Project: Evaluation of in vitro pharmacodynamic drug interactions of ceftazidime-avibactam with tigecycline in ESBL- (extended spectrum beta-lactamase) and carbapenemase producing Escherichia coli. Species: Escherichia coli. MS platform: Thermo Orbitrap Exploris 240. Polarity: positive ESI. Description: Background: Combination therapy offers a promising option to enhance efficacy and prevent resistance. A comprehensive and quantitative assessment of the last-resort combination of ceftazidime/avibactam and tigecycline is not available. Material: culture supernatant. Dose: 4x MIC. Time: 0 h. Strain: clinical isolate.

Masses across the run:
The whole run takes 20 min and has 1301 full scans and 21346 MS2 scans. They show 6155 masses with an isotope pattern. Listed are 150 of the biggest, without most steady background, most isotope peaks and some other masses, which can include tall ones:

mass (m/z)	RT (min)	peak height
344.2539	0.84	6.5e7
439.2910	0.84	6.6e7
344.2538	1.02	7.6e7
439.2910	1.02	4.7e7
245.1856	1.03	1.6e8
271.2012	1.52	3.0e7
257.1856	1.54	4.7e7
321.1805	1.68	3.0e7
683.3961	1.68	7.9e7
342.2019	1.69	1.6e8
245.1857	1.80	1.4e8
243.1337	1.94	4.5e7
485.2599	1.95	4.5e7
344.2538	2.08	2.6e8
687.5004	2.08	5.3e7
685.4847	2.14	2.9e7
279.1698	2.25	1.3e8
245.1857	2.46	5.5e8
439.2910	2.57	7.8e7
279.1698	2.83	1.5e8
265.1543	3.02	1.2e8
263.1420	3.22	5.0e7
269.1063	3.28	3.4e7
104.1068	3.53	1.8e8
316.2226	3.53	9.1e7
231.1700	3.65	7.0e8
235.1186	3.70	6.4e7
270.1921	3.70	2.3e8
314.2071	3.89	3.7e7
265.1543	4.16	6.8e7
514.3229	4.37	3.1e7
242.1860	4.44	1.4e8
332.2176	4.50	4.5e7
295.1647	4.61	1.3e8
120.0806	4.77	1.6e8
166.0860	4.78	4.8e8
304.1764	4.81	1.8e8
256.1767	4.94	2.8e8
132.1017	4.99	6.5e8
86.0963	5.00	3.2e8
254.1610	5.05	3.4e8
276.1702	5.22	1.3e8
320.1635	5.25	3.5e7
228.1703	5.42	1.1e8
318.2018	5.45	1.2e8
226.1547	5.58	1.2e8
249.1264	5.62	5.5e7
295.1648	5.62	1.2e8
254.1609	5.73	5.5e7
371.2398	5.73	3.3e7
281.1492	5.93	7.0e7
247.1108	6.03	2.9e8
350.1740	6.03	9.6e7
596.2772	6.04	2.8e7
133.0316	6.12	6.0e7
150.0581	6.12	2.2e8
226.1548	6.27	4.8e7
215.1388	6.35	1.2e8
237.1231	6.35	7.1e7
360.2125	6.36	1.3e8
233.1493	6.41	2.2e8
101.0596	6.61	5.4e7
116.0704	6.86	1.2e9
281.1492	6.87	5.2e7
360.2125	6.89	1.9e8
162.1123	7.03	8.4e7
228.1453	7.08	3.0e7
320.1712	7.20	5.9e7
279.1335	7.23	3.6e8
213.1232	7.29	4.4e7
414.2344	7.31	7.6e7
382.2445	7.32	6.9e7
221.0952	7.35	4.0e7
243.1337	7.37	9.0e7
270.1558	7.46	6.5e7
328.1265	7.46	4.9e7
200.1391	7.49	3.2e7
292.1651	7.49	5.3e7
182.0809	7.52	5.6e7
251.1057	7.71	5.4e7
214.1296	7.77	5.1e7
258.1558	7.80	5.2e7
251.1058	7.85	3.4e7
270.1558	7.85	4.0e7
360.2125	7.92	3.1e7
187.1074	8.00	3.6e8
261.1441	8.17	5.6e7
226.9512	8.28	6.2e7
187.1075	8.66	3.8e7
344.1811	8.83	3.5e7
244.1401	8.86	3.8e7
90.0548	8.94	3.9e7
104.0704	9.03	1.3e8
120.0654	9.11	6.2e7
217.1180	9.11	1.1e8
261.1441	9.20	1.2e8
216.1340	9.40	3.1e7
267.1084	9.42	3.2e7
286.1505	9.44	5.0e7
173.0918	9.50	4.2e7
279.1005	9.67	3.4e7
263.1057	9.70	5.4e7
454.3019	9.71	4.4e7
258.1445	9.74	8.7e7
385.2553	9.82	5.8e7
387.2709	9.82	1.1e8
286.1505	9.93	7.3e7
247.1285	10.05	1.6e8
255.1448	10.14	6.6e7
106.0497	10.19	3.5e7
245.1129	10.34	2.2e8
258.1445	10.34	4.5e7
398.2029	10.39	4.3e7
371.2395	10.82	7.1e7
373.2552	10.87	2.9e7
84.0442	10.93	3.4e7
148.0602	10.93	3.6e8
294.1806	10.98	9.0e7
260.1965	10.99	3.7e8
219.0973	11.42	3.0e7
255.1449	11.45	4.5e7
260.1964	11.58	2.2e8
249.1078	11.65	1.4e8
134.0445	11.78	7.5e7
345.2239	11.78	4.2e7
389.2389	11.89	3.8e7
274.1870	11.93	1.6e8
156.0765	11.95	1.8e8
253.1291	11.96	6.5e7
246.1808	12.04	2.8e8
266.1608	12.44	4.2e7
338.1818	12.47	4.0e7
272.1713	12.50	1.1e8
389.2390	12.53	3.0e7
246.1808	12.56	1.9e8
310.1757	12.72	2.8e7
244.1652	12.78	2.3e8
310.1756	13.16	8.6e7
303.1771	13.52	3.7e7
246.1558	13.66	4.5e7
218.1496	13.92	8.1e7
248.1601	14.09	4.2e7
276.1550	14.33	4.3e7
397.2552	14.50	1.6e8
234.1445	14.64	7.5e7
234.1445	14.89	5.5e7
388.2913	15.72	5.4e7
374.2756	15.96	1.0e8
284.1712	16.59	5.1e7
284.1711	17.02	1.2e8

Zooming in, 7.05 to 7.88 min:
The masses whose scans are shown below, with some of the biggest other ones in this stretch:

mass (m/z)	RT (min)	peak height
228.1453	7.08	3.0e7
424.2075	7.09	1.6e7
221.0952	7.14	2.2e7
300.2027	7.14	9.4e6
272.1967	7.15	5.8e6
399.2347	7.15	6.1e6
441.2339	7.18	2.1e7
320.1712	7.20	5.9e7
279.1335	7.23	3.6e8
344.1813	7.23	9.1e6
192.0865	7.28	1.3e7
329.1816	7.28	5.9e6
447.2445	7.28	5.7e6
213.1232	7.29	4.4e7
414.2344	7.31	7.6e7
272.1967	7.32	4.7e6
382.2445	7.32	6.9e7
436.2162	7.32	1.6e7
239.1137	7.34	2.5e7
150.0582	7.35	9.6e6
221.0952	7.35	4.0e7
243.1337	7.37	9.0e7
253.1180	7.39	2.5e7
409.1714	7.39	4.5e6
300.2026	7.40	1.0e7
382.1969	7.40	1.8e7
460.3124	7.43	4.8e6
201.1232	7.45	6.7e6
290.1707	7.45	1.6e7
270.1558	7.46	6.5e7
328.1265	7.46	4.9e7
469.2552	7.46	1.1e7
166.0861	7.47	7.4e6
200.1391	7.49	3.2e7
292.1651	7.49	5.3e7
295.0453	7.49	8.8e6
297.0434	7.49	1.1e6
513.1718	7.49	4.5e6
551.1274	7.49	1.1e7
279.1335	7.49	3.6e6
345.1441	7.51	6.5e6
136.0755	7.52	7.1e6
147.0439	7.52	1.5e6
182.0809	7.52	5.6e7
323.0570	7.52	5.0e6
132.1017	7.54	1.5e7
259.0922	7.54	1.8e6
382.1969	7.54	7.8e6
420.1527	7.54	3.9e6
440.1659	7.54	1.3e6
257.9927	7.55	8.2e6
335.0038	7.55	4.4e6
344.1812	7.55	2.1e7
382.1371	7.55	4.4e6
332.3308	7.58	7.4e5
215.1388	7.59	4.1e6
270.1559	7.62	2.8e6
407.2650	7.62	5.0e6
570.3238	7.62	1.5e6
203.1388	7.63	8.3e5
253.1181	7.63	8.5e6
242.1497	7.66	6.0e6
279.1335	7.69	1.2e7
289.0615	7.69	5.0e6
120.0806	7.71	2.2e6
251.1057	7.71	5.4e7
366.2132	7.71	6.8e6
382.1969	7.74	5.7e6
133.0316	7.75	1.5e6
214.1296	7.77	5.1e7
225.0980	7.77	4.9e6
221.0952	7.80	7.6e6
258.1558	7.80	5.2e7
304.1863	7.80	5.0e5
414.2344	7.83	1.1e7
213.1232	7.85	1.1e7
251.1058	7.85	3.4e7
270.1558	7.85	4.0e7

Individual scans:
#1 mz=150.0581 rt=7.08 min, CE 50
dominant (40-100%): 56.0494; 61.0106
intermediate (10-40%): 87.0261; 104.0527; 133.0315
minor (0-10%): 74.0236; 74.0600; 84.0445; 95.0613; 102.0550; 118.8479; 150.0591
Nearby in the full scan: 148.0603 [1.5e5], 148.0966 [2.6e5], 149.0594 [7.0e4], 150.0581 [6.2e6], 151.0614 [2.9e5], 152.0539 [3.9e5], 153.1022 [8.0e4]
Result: Methionine, C5H11NO2S, [M+H]+, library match (level 2). SMILES CSCCC(N)C(=O)O. Class: Carboxylic acids and derivatives.
Annotated peaks: 56.0494 C3H6N+ (C2H6O2S lost); 61.0106 C2H5S+ (C3H7NO2 lost); 74.0236 C2H4NO2+ (C3H8S lost); 74.0600 C3H8NO+ (C2H4OS lost); 84.0445 C4H6NO+; 87.0261 C4H7S+ (CH5NO2 lost); 102.0550 C4H8NO2+ (CH4S lost); 104.0527 C4H10NS+ (CH2O2 lost); 133.0315 C5H9O2S+ (NH3 lost); 150.0591 C5H12NO2S+ (precursor)

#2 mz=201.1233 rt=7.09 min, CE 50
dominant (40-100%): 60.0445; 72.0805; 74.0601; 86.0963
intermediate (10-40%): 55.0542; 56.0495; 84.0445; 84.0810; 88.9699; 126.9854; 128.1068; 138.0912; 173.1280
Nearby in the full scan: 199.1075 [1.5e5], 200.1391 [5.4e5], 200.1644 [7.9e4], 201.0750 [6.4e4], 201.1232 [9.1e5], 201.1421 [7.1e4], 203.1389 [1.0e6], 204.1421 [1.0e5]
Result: The ion is C9H17N2O3+. Estimated probability 1.00. Likely class: Carboxylic acids and derivatives.
Annotated peaks: 55.0542 C4H7+; 56.0495 C3H6N+; 60.0445 C2H6NO+; 72.0805 C4H10N+; 74.0601 C3H8NO+; 84.0445 C4H6NO+; 84.0810 C5H10N+; 86.0963 C5H12N+; 128.1068 C7H14NO+ (C2H3NO2 lost); 138.0912 C8H12NO+ (CH5NO2 lost); 173.1280 C8H17N2O2+ (CO lost)

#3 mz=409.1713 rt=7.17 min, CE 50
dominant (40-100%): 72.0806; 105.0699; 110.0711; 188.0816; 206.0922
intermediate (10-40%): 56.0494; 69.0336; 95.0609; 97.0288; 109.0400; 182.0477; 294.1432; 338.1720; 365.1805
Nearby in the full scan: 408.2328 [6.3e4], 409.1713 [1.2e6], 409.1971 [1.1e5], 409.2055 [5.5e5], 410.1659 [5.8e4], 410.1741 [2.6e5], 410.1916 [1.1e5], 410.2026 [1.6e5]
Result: Precursor loses C8H13NO5 to 206.0922. Small ions: 110.0711 C5H8N3+, 105.0699 C8H9+, 72.0806 C4H10N+, 69.0336 C4H5O+, 56.0494 C3H6N+. Often a marker: 110.0711 (histidine immonium); isomers are possible. Candidate ion formulas, none certain: C18H25N4O7+, score 0.39.

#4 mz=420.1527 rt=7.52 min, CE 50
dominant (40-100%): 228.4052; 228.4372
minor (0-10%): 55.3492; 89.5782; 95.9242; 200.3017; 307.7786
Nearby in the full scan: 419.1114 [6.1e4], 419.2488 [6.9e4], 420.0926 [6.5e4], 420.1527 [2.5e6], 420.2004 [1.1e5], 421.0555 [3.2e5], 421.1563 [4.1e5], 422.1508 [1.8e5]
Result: The ion is C18H27KN3O6+. Another ion of the same compound would help confirm this. Much of the strong signal is not assigned to this ion.

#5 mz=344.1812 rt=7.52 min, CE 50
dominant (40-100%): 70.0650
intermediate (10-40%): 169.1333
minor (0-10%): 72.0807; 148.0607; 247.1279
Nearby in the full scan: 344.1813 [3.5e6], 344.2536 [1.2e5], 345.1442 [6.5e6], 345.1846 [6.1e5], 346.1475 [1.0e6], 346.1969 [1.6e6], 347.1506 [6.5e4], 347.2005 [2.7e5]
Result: Likely Pro-Val-Glu, CC(C)C(NC(=O)C1CCCN1)C(=O)NC(CCC(=O)O)C(=O)O or a close isomer (C15H25N3O6, [M+H]+). Estimated probability 0.73.
Annotated peaks: 70.0650 C4H8N+; 72.0807 C4H10N+; 169.1333 C9H17N2O+

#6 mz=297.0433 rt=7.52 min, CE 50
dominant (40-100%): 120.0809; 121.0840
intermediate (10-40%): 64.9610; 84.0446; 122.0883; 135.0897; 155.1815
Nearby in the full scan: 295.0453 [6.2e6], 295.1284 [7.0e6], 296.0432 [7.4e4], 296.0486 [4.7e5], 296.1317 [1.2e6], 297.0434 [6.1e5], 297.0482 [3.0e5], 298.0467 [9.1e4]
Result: Small ions: 84.0446 C4H6NO+. Often a marker: 84.0446 (glutamate or glutamine fragment); isomers are possible.

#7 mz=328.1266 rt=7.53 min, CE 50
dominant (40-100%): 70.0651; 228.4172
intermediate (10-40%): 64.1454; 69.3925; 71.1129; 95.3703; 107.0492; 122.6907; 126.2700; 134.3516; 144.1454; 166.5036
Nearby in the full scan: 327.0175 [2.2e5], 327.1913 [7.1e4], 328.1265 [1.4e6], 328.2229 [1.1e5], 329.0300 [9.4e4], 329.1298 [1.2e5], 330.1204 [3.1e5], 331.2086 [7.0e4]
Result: The ion is C12H23KN3O5+. Another ion of the same compound would help confirm this. Much of the strong signal is not assigned to this ion.

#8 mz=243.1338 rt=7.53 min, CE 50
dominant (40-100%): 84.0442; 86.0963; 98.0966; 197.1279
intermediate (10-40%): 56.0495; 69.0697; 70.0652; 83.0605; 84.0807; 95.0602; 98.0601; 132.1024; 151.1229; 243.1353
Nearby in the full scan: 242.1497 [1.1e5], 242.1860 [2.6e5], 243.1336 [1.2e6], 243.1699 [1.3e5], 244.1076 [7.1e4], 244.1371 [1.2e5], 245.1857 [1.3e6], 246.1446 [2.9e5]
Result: The ion is C11H19N2O4+. Estimated probability 1.00. Likely class: Carboxylic acids and derivatives.
Annotated peaks: 56.0495 C3H6N+; 69.0697 C5H9+; 70.0652 C4H8N+; 83.0605 C4H7N2+; 84.0442 C4H6NO+; 84.0807 C5H10N+; 86.0963 C5H12N+; 95.0602 C5H7N2+; 98.0601 C5H8NO+; 98.0966 C6H12N+; 132.1024 C6H14NO2+; 151.1229 C9H15N2+ (C2H4O4 lost); 197.1279 C10H17N2O2+ (CH2O2 lost); 243.1353 C11H19N2O4+ (precursor)

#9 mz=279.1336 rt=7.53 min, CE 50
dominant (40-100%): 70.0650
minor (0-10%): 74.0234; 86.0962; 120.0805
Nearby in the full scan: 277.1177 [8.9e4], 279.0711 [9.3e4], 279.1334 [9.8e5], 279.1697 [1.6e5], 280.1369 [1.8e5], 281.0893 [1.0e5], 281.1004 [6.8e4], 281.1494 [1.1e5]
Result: Best ion formula, uncertain: C14H19N2O4+. Estimated probability 0.82. Likely class: Carboxylic acids and derivatives.
Annotated peaks: 70.0650 C4H8N+; 86.0962 C5H12N+; 120.0805 C8H10N+
Ranked candidates for C14H18N2O4 [M+H]+: prolyltyrosine, O=C(O)C(Cc1ccc(O)cc1)NC(=O)C1CCCN1: 0.44; not listed: 0.56

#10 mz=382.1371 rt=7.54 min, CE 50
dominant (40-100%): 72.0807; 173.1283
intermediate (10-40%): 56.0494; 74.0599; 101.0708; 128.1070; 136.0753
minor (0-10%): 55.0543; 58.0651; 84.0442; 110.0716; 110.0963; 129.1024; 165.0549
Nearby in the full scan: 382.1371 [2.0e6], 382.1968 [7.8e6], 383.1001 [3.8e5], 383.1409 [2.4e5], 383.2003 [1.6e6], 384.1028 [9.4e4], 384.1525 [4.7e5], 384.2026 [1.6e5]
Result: Elutes with scan 5, and the two masses fit one molecule, C15H25N3O6, as [M+H]+ there and [M+K]+ here. [M+K]+ of C15H25N3O6; a weak lead is Pro-Val-Glu, CC(C)C(NC(=O)C1CCCN1)C(=O)NC(CCC(=O)O)C(=O)O or something close to it. Another ion of the same compound would help confirm this. Estimated probability 0.68. The spectrum may be mixed.
Annotated peaks: 55.0543 C4H7+; 56.0494 C3H6N+; 58.0651 C3H8N+; 72.0807 C4H10N+; 74.0599 C3H8NO+; 84.0442 C4H6NO+; 101.0708 C4H9N2O+; 110.0716 C5H8N3+; 110.0963 C7H12N+; 128.1070 C7H14NO+; 129.1024 C6H13N2O+; 136.0753 C8H10NO+; 165.0549 C9H9O3+; 173.1283 C8H17N2O2+

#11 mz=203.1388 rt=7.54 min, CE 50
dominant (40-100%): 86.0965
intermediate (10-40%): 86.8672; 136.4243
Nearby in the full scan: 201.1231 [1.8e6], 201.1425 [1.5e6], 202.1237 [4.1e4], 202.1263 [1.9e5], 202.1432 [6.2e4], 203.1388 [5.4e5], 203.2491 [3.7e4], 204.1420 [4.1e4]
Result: Likely formula C9H18N2O3 ([M+H]+, ion C9H19N2O3+). Estimated probability 0.93. Likely class: Carboxylic acids and derivatives. This scan alone may not settle the call.
Annotated peaks: 86.0965 C5H12N+
Ranked candidates for C9H18N2O3 [M+H]+: Ala-Ile, CCC(C)C(NC(=O)C(C)N)C(=O)O: 0.22; Ala-Leu, CC(C)CC(NC(=O)C(C)N)C(=O)O: 0.04; not listed: 0.74

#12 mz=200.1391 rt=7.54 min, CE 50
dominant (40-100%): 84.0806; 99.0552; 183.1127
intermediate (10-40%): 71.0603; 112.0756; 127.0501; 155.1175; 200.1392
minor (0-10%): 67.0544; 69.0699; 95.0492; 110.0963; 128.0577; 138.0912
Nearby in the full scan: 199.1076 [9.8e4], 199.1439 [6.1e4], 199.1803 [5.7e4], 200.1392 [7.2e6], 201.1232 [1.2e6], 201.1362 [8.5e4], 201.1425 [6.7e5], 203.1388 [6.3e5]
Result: The ion is C9H18N3O2+. Estimated probability 0.99. Likely class: Carboxylic acids and derivatives.
Annotated peaks: 67.0544 C5H7+; 71.0603 C3H7N2+; 84.0806 C5H10N+; 99.0552 C4H7N2O+; 110.0963 C7H12N+ (C2H6N2O2 lost); 112.0756 C6H10NO+ (C3H8N2O lost); 127.0501 C5H7N2O2+ (C4H11N lost); 155.1175 C8H15N2O+ (CH3NO lost); 183.1127 C9H15N2O2+ (NH3 lost); 200.1392 C9H18N3O2+ (precursor)
Ranked candidates for C9H17N3O2 [M+H]+: 3-(4-aminobutyl)-6-methylpiperazine-2,5-dione, CC1NC(=O)C(CCCCN)NC1=O: 0.27; not listed: 0.73

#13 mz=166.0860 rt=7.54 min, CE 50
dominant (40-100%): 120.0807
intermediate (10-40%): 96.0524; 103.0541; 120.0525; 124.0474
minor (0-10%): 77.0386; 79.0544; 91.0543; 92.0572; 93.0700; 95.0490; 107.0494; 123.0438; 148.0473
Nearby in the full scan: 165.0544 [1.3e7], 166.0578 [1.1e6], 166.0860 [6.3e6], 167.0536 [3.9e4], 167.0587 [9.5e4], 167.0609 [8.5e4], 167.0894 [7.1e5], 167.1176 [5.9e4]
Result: The ion is C9H12NO2+. Estimated probability 1.00.
Annotated peaks: 95.0490 C6H7O+ (C3H5NO lost); 103.0541 C8H7+ (CH5NO2 lost); 120.0807 C8H10N+ (CH2O2 lost); 123.0438 C7H7O2+ (C2H5N lost)

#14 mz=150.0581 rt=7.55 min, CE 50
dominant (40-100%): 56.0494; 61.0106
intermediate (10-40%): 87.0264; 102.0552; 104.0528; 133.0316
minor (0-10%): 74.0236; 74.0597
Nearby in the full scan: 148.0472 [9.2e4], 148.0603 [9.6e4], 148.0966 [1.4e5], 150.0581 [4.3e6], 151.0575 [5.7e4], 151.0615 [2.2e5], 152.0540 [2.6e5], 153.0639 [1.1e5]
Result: Level 2: Methionine | C5H11NO2S | [M+H]+ | CSCCC(N)C(=O)O. Belongs to Organic acids and derivatives / Carboxylic acids and derivatives.
Annotated peaks: 56.0494 C3H6N+ (C2H6O2S lost); 61.0106 C2H5S+ (C3H7NO2 lost); 74.0236 C2H4NO2+ (C3H8S lost); 74.0597 C3H8NO+ (C2H4OS lost); 87.0264 C4H7S+ (CH5NO2 lost); 102.0552 C4H8NO2+ (CH4S lost); 104.0528 C4H10NS+ (CH2O2 lost); 133.0316 C5H9O2S+ (NH3 lost)

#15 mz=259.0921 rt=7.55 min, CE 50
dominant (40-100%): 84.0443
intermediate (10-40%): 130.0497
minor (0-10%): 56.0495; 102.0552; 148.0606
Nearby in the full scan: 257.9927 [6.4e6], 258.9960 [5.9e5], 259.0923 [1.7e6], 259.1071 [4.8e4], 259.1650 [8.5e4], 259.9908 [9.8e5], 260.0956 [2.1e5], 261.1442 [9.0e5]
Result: [M+H-H2O]+ of C10H16N2O7; a weak lead is Glu-glu, NC(CCC(=O)O)C(=O)NC(CCC(=O)O)C(=O)O or something close to it. Estimated probability 0.52. Likely class: Carboxylic acids and derivatives.
Annotated peaks: 84.0443 C4H6NO+; 102.0552 C4H8NO2+; 130.0497 C5H8NO3+; 148.0606 C5H10NO4+
Ranked candidates: Glu-glu, NC(CCC(=O)O)C(=O)NC(CCC(=O)O)C(=O)O as [M+H-H2O]+: 0.33; PyroGlu-Glu, O=C(O)CCC(NC(=O)C1CCC(=O)N1)C(=O)O as [M+H]+: 0.17; .gamma.-Glutamyl-L-glutamic Acid, NC(CCC(=O)NC(CCC(=O)O)C(=O)O)C(=O)O as [M+H-H2O]+: 0.08; not listed: 0.42

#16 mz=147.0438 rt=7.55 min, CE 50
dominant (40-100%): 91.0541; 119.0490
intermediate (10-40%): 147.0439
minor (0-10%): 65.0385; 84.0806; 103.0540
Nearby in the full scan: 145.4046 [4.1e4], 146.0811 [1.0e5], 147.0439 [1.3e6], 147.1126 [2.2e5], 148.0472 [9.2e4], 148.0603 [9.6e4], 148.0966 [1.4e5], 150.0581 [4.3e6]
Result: The ion is C9H7O2+. Possibly formed in the source. Estimated probability 1.00.
Annotated peaks: 65.0385 C5H5+ (C4H2O2 lost); 91.0541 C7H7+ (C2O2 lost); 103.0540 C8H7+ (CO2 lost); 119.0490 C8H7O+ (CO lost); 147.0439 C9H7O2+ (precursor)

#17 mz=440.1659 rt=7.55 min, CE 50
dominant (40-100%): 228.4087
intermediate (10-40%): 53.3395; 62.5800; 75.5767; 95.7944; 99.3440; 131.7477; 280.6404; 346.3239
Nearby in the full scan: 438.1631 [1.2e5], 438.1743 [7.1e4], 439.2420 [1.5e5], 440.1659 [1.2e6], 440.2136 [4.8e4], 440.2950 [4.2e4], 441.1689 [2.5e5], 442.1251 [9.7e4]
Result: Best ion formula, uncertain: C19H26N3O9+. This scan alone may not settle the call. Much of the strong signal is not assigned to this ion.

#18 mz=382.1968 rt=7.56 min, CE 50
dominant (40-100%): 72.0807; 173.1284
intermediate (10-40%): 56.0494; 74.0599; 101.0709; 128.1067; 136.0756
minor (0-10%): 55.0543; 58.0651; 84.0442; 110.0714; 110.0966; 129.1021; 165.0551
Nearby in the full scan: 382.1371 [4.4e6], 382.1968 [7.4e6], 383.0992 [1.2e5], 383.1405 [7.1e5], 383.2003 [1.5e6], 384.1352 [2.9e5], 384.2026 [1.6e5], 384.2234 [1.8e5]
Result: Likely formula C18H27N3O6 ([M+H]+, ion C18H28N3O6+). Estimated probability 1.00. Likely class: Polypeptides.
Annotated peaks: 55.0543 C4H7+; 56.0494 C3H6N+; 58.0651 C3H8N+; 72.0807 C4H10N+; 74.0599 C3H8NO+; 84.0442 C4H6NO+; 101.0709 C4H9N2O+; 110.0714 C5H8N3+; 110.0966 C7H12N+; 128.1067 C7H14NO+; 129.1021 C6H13N2O+; 136.0756 C8H10NO+; 165.0551 C9H9O3+; 173.1284 C8H17N2O2+
Ranked candidates for C18H27N3O6 [M+H]+: Thr-Val-Tyr, CC(C)C(NC(=O)C(N)C(C)O)C(=O)NC(Cc1ccc(O)cc1)C(=O)O: 0.50; Val-Thr-Tyr, CC(C)C(N)C(=O)NC(C(=O)NC(Cc1ccc(O)cc1)C(=O)O)C(C)O: 0.04; not listed: 0.46

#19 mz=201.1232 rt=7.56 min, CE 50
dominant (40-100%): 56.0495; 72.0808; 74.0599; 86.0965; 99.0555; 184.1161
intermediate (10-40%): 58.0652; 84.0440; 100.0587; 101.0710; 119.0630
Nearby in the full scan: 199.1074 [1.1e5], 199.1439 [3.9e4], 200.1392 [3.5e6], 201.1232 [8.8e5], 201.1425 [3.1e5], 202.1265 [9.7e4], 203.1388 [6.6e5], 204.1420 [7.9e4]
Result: The ion is C9H17N2O3+. Estimated probability 0.99.
Annotated peaks: 56.0495 C3H6N+; 58.0652 C3H8N+; 72.0808 C4H10N+; 74.0599 C3H8NO+; 84.0440 C4H6NO+; 86.0965 C5H12N+; 99.0555 C4H7N2O+; 101.0710 C4H9N2O+

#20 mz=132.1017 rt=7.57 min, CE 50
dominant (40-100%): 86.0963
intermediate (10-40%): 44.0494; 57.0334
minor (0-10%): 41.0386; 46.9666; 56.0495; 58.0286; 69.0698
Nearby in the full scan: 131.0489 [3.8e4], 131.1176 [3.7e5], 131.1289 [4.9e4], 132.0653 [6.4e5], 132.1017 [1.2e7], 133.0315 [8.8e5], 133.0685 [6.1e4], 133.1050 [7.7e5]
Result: The ion is C6H14NO2+. Estimated probability 1.00. Likely class: Carboxylic acids and derivatives.
Annotated peaks: 44.0494 C2H6N+ (C4H8O2 lost); 57.0334 C3H5O+ (C3H9NO lost); 69.0698 C5H9+ (CH5NO2 lost); 86.0963 C5H12N+ (CH2O2 lost)

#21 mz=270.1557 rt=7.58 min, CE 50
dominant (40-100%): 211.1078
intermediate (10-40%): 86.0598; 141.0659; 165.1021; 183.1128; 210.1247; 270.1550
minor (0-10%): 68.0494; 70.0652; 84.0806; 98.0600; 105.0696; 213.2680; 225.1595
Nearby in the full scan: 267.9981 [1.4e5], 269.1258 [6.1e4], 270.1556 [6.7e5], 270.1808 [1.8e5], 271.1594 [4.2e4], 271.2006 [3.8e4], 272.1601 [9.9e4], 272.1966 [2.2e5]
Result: Likely formula C11H19N5O3 ([M+H]+, ion C11H20N5O3+). Estimated probability 0.95.
Annotated peaks: 68.0494 C4H6N+; 70.0652 C4H8N+; 84.0806 C5H10N+; 86.0598 C4H8NO+; 98.0600 C5H8NO+; 105.0696 C8H9+; 141.0659 C6H9N2O2+; 165.1021 C9H13N2O+; 183.1128 C9H15N2O2+ (C2H5N3O lost); 211.1078 C10H15N2O3+ (CH5N3 lost); 270.1550 C11H20N5O3+ (precursor)
Ranked candidates for C11H19N5O3 [M+H]+: N=C(N)NCCCC1NC(=O)C2CC(O)CN2C1=O (in silico): 0.20; not listed: 0.80

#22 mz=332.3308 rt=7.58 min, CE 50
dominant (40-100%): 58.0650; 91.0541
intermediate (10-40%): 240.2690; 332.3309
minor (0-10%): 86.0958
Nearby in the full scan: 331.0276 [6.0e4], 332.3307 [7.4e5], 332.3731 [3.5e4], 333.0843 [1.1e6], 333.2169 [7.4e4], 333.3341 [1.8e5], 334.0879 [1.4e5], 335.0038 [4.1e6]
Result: [M]+ of C23H42N: Benzyl-dimethyl-tetradecylammonium, CCCCCCCCCCCCCC[N+](C)(C)Cc1ccccc1, or an isomer much like it. Estimated probability 0.96. Likely class: Benzene and substituted derivatives.
Annotated peaks: 58.0650 C3H8N+; 91.0541 C7H7+; 240.2690 C16H34N+ (C7H8 lost); 332.3309 C23H42N+ (precursor)

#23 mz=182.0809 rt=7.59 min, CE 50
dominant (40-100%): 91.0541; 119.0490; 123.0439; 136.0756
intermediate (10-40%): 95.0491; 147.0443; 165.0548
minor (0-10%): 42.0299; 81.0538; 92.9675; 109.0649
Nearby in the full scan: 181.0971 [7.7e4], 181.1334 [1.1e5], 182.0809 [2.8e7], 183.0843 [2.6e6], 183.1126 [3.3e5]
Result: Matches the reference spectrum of Tyrosine. Formula C9H11NO3, ion [M+H]+, structure NC(Cc1ccc(O)cc1)C(=O)O.
Annotated peaks: 91.0541 C7H7+ (C2H5NO3 lost); 95.0491 C6H7O+ (C3H5NO2 lost); 109.0649 C7H9O+ (C2H3NO2 lost); 119.0490 C8H7O+ (CH5NO2 lost); 123.0439 C7H7O2+ (C2H5NO lost); 136.0756 C8H10NO+ (CH2O2 lost); 147.0443 C9H7O2+ (H2O + NH3 lost); 165.0548 C9H9O3+ (NH3 lost)

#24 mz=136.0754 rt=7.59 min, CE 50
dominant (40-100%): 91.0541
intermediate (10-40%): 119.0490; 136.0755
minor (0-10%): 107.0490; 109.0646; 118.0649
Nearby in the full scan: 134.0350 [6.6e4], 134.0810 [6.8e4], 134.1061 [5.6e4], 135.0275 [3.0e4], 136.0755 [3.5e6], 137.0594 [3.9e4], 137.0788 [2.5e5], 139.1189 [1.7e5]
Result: Elutes with scan 23, whose fragments include this mass, so it may be a piece broken off in the ion source. Without that clue: The ion is C8H10NO+. Possibly formed in the source. Estimated probability 1.00.
Annotated peaks: 91.0541 C7H7+ (CH3NO lost); 107.0490 C7H7O+ (CH3N lost); 119.0490 C8H7O+ (NH3 lost); 136.0755 C8H10NO+ (precursor)

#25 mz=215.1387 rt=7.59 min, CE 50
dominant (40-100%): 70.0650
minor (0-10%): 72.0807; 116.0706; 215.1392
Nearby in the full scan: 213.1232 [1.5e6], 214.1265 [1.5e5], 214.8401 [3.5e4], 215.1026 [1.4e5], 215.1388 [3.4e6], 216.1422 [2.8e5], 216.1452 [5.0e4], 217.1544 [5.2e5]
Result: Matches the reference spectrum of H-Pro-Val-OH. Formula C10H18N2O3, ion [M+H]+, structure CC(C)C(NC(=O)C1CCCN1)C(=O)O.
Annotated peaks: 70.0650 C4H8N+ pyrrolinium (proline/pyrrolidine immonium); 72.0807 C4H10N+ valine immonium; 116.0706 C5H10NO2+ (C5H9NO lost); 215.1392 C10H19N2O3+ (precursor)

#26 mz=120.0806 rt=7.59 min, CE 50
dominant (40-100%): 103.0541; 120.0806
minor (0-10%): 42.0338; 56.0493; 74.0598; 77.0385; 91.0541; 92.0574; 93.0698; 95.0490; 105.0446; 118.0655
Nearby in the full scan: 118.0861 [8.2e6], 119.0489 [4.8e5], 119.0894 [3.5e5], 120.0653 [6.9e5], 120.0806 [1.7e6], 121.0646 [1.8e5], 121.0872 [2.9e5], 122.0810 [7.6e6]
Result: The ion is C8H10N+. Possibly formed in the source. Estimated probability 1.00.
Annotated peaks: 56.0493 C3H6N+ (C5H4 lost); 77.0385 C6H5+ (C2H5N lost); 91.0541 C7H7+ (CH3N lost); 93.0698 C7H9+ (HCN lost); 103.0541 C8H7+ (NH3 lost); 120.0806 C8H10N+ (precursor)

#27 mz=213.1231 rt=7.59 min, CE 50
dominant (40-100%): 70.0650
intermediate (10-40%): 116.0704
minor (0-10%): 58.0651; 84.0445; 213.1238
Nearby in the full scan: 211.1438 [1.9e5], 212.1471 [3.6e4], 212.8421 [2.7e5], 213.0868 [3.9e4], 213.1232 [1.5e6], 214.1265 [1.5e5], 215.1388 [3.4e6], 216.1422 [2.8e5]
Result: Likely formula C10H16N2O3 ([M+H]+, ion C10H17N2O3+). Estimated probability 0.99. Likely class: Carboxylic acids and derivatives.
Annotated peaks: 70.0650 C4H8N+; 116.0704 C5H10NO2+ (C5H7NO lost); 213.1238 C10H17N2O3+ (precursor)
Ranked candidates for C10H16N2O3 [M+H]+: Pro-Pro, O=C(O)C1CCCN1C(=O)C1CCCN1: 0.35; not listed: 0.65

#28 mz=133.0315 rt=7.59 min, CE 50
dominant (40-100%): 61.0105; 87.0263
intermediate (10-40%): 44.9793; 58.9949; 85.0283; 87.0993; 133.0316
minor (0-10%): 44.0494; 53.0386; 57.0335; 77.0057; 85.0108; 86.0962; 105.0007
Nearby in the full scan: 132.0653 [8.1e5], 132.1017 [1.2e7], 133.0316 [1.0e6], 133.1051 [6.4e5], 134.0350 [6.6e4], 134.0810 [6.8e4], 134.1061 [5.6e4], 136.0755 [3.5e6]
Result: The ion is C5H9O2S+. Estimated probability 1.00.
Annotated peaks: 44.9793 CHS+ (C4H8O2 lost); 53.0386 C4H5+ (CH4O2S lost); 57.0335 C3H5O+ (C2H4OS lost); 58.9949 C2H3S+ (C3H6O2 lost); 61.0105 C2H5S+ (C3H4O2 lost); 77.0057 C2H5OS+ (C3H4O lost); 85.0108 C4H5S+ (CH4O2 lost); 85.0283 C4H5O2+ (CH4S lost); 87.0263 C4H7S+ (CH2O2 lost); 105.0007 C3H5O2S+ (C2H4 lost); 133.0316 C5H9O2S+ (precursor)

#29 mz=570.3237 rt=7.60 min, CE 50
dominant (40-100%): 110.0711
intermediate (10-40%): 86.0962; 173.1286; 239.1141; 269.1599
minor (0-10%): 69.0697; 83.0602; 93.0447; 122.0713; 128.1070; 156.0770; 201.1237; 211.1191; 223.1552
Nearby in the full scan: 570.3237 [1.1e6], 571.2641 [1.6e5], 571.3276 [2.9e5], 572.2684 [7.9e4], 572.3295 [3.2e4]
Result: The ion is C25H44N7O8+. Estimated probability 1.00. Likely class: Carboxylic acids and derivatives.
Annotated peaks: 69.0697 C5H9+; 83.0602 C4H7N2+; 86.0962 C5H12N+; 93.0447 C5H5N2+; 110.0711 C5H8N3+; 122.0713 C6H8N3+; 128.1070 C7H14NO+; 156.0770 C6H10N3O2+; 173.1286 C8H17N2O2+; 201.1237 C9H17N2O3+; 211.1191 C9H15N4O2+; 223.1552 C11H19N4O+; 239.1141 C10H15N4O3+

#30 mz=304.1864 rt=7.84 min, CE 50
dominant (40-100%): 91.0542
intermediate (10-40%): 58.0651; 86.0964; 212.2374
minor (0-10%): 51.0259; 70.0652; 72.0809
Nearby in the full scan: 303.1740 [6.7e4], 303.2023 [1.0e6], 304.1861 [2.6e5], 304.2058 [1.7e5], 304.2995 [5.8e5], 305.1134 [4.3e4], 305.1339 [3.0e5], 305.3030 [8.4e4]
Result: Best ion formula, uncertain: C13H26N3O5+. Another ion of the same compound would help confirm this. Estimated probability 0.87. The spectrum may be mixed.
Annotated peaks: 58.0651 C3H8N+; 70.0652 C4H8N+; 72.0809 C4H10N+; 86.0964 C5H12N+; 91.0542 C7H7+

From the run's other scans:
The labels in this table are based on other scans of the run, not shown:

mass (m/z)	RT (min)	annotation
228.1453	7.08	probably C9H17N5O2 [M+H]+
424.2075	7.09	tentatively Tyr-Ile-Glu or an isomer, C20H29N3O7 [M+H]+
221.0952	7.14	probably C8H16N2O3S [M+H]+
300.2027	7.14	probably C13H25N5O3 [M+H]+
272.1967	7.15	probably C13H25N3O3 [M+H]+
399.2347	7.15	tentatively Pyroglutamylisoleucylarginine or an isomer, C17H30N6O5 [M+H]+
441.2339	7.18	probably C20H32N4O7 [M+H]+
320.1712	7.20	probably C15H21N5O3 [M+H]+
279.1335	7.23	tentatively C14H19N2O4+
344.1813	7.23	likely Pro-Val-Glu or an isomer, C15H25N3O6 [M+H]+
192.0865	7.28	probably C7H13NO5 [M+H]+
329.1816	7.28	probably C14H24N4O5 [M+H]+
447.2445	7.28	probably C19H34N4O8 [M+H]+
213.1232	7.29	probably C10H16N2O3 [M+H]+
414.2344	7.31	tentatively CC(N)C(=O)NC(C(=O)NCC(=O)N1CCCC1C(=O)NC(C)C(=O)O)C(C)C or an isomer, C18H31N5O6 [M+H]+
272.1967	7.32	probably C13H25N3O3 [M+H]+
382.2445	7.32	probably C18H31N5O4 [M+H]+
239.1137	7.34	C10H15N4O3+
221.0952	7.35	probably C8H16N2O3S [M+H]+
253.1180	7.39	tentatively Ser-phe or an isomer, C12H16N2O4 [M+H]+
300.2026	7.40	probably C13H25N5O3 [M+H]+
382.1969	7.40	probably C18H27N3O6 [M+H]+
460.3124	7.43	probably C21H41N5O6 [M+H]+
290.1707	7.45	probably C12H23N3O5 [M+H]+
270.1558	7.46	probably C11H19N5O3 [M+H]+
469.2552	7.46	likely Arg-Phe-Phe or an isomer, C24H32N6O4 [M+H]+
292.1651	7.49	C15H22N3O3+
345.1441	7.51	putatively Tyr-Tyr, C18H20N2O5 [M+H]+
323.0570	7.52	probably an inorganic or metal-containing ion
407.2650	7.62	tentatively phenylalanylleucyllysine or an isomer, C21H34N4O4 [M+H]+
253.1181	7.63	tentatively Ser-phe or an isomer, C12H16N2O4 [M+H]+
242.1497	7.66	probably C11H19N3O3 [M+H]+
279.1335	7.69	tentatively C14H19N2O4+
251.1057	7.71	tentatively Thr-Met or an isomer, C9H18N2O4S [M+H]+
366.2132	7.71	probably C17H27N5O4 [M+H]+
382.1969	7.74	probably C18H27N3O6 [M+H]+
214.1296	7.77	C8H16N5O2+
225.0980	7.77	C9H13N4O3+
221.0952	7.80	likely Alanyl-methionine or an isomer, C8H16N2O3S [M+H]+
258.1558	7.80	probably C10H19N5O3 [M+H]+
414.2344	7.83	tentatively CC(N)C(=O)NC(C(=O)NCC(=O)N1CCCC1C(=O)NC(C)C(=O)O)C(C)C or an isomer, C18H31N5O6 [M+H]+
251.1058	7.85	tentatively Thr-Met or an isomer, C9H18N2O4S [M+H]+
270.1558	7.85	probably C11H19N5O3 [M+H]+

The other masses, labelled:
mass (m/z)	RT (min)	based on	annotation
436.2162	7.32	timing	probably [M+Na]+ of the molecule that gives 414.2344 (C18H31N5O6)
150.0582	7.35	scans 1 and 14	putatively Methionine, C5H11NO2S [M+H]+
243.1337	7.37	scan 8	C11H19N2O4+
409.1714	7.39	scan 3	unassigned
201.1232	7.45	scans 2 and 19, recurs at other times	C9H17N2O3+ (perhaps background, or a peak's tail)
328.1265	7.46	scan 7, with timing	probably [M+K]+ of the molecule that gives 290.1707 (C12H23N3O5)
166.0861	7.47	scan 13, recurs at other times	C9H12NO2+ (perhaps background, or a peak's tail)
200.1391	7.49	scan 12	C9H18N3O2+
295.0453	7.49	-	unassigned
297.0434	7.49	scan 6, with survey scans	probably an isotope peak of 295.0453
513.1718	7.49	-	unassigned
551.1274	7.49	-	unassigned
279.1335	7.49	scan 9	tentatively C14H19N2O4+
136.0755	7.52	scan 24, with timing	C8H10NO+, probably an in-source fragment of the molecule that gives 182.0809 (putatively Tyrosine)
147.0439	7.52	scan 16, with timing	C9H7O2+, probably an in-source fragment of the molecule that gives 182.0809 (putatively Tyrosine)
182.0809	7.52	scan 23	putatively Tyrosine, C9H11NO3 [M+H]+
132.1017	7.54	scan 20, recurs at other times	C6H14NO2+ (perhaps background, or a peak's tail)
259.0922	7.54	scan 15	tentatively Glu-glu or an isomer, C10H16N2O7 [M+H-H2O]+
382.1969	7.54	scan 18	probably C18H27N3O6 [M+H]+
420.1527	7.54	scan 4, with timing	probably [M+K]+ of the molecule that gives 382.1969 (C18H27N3O6)
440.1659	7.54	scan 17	tentatively C19H26N3O9+ (the spectrum may be mixed)
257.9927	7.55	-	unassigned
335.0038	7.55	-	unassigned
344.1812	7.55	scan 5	likely Pro-Val-Glu or an isomer, C15H25N3O6 [M+H]+
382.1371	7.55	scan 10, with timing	probably [M+K]+ of the molecule that gives 344.1812 (likely Pro-Val-Glu or an isomer)
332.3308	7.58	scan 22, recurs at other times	Benzyl-dimethyl-tetradecylammonium or an isomer, C23H42N [M]+, usually a lab contaminant (perhaps background, or a peak's tail)
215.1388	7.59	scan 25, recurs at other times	putatively H-Pro-Val-OH, C10H18N2O3 [M+H]+ (perhaps background, or a peak's tail)
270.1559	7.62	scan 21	probably C11H19N5O3 [M+H]+
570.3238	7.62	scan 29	C25H44N7O8+
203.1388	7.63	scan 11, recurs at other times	probably C9H18N2O3 [M+H]+ (perhaps background, or a peak's tail)
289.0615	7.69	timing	probably [M+K]+ of the molecule that gives 251.1057 (tentatively Thr-Met or an isomer)
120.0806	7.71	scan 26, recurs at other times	C8H10N+ (perhaps background, or a peak's tail)
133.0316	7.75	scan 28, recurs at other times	C5H9O2S+ (perhaps background, or a peak's tail)
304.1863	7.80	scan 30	tentatively C13H26N3O5+ (the spectrum may be mixed)
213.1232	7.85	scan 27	probably C10H16N2O3 [M+H]+

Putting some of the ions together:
- At 7.31 min, 2 masses probably come from one molecule, tentatively CC(N)C(=O)NC(C(=O)NCC(=O)N1CCCC1C(=O)NC(C)C(=O)O)C(C)C or an isomer (C18H31N5O6): 414.2344 [M+H]+ and 436.2162 [M+Na]+.
- At 7.45 min, 2 masses probably come from one molecule, C12H23N3O5: 290.1707 [M+H]+ and 328.1265 [M+K]+.
- At 7.52 min, 3 masses probably come from one molecule, putatively Tyrosine (C9H11NO3): 182.0809 [M+H]+, 136.0755 fragment and 147.0439 fragment.
- At 7.54 min, 2 masses probably come from one molecule, C18H27N3O6: 382.1969 [M+H]+ and 420.1527 [M+K]+.
- At 7.55 min, 2 masses probably come from one molecule, likely Pro-Val-Glu or an isomer (C15H25N3O6): 344.1812 [M+H]+ and 382.1371 [M+K]+.
- At 7.71 min, 2 masses probably come from one molecule, tentatively Thr-Met or an isomer (C9H18N2O4S): 251.1057 [M+H]+ and 289.0615 [M+K]+.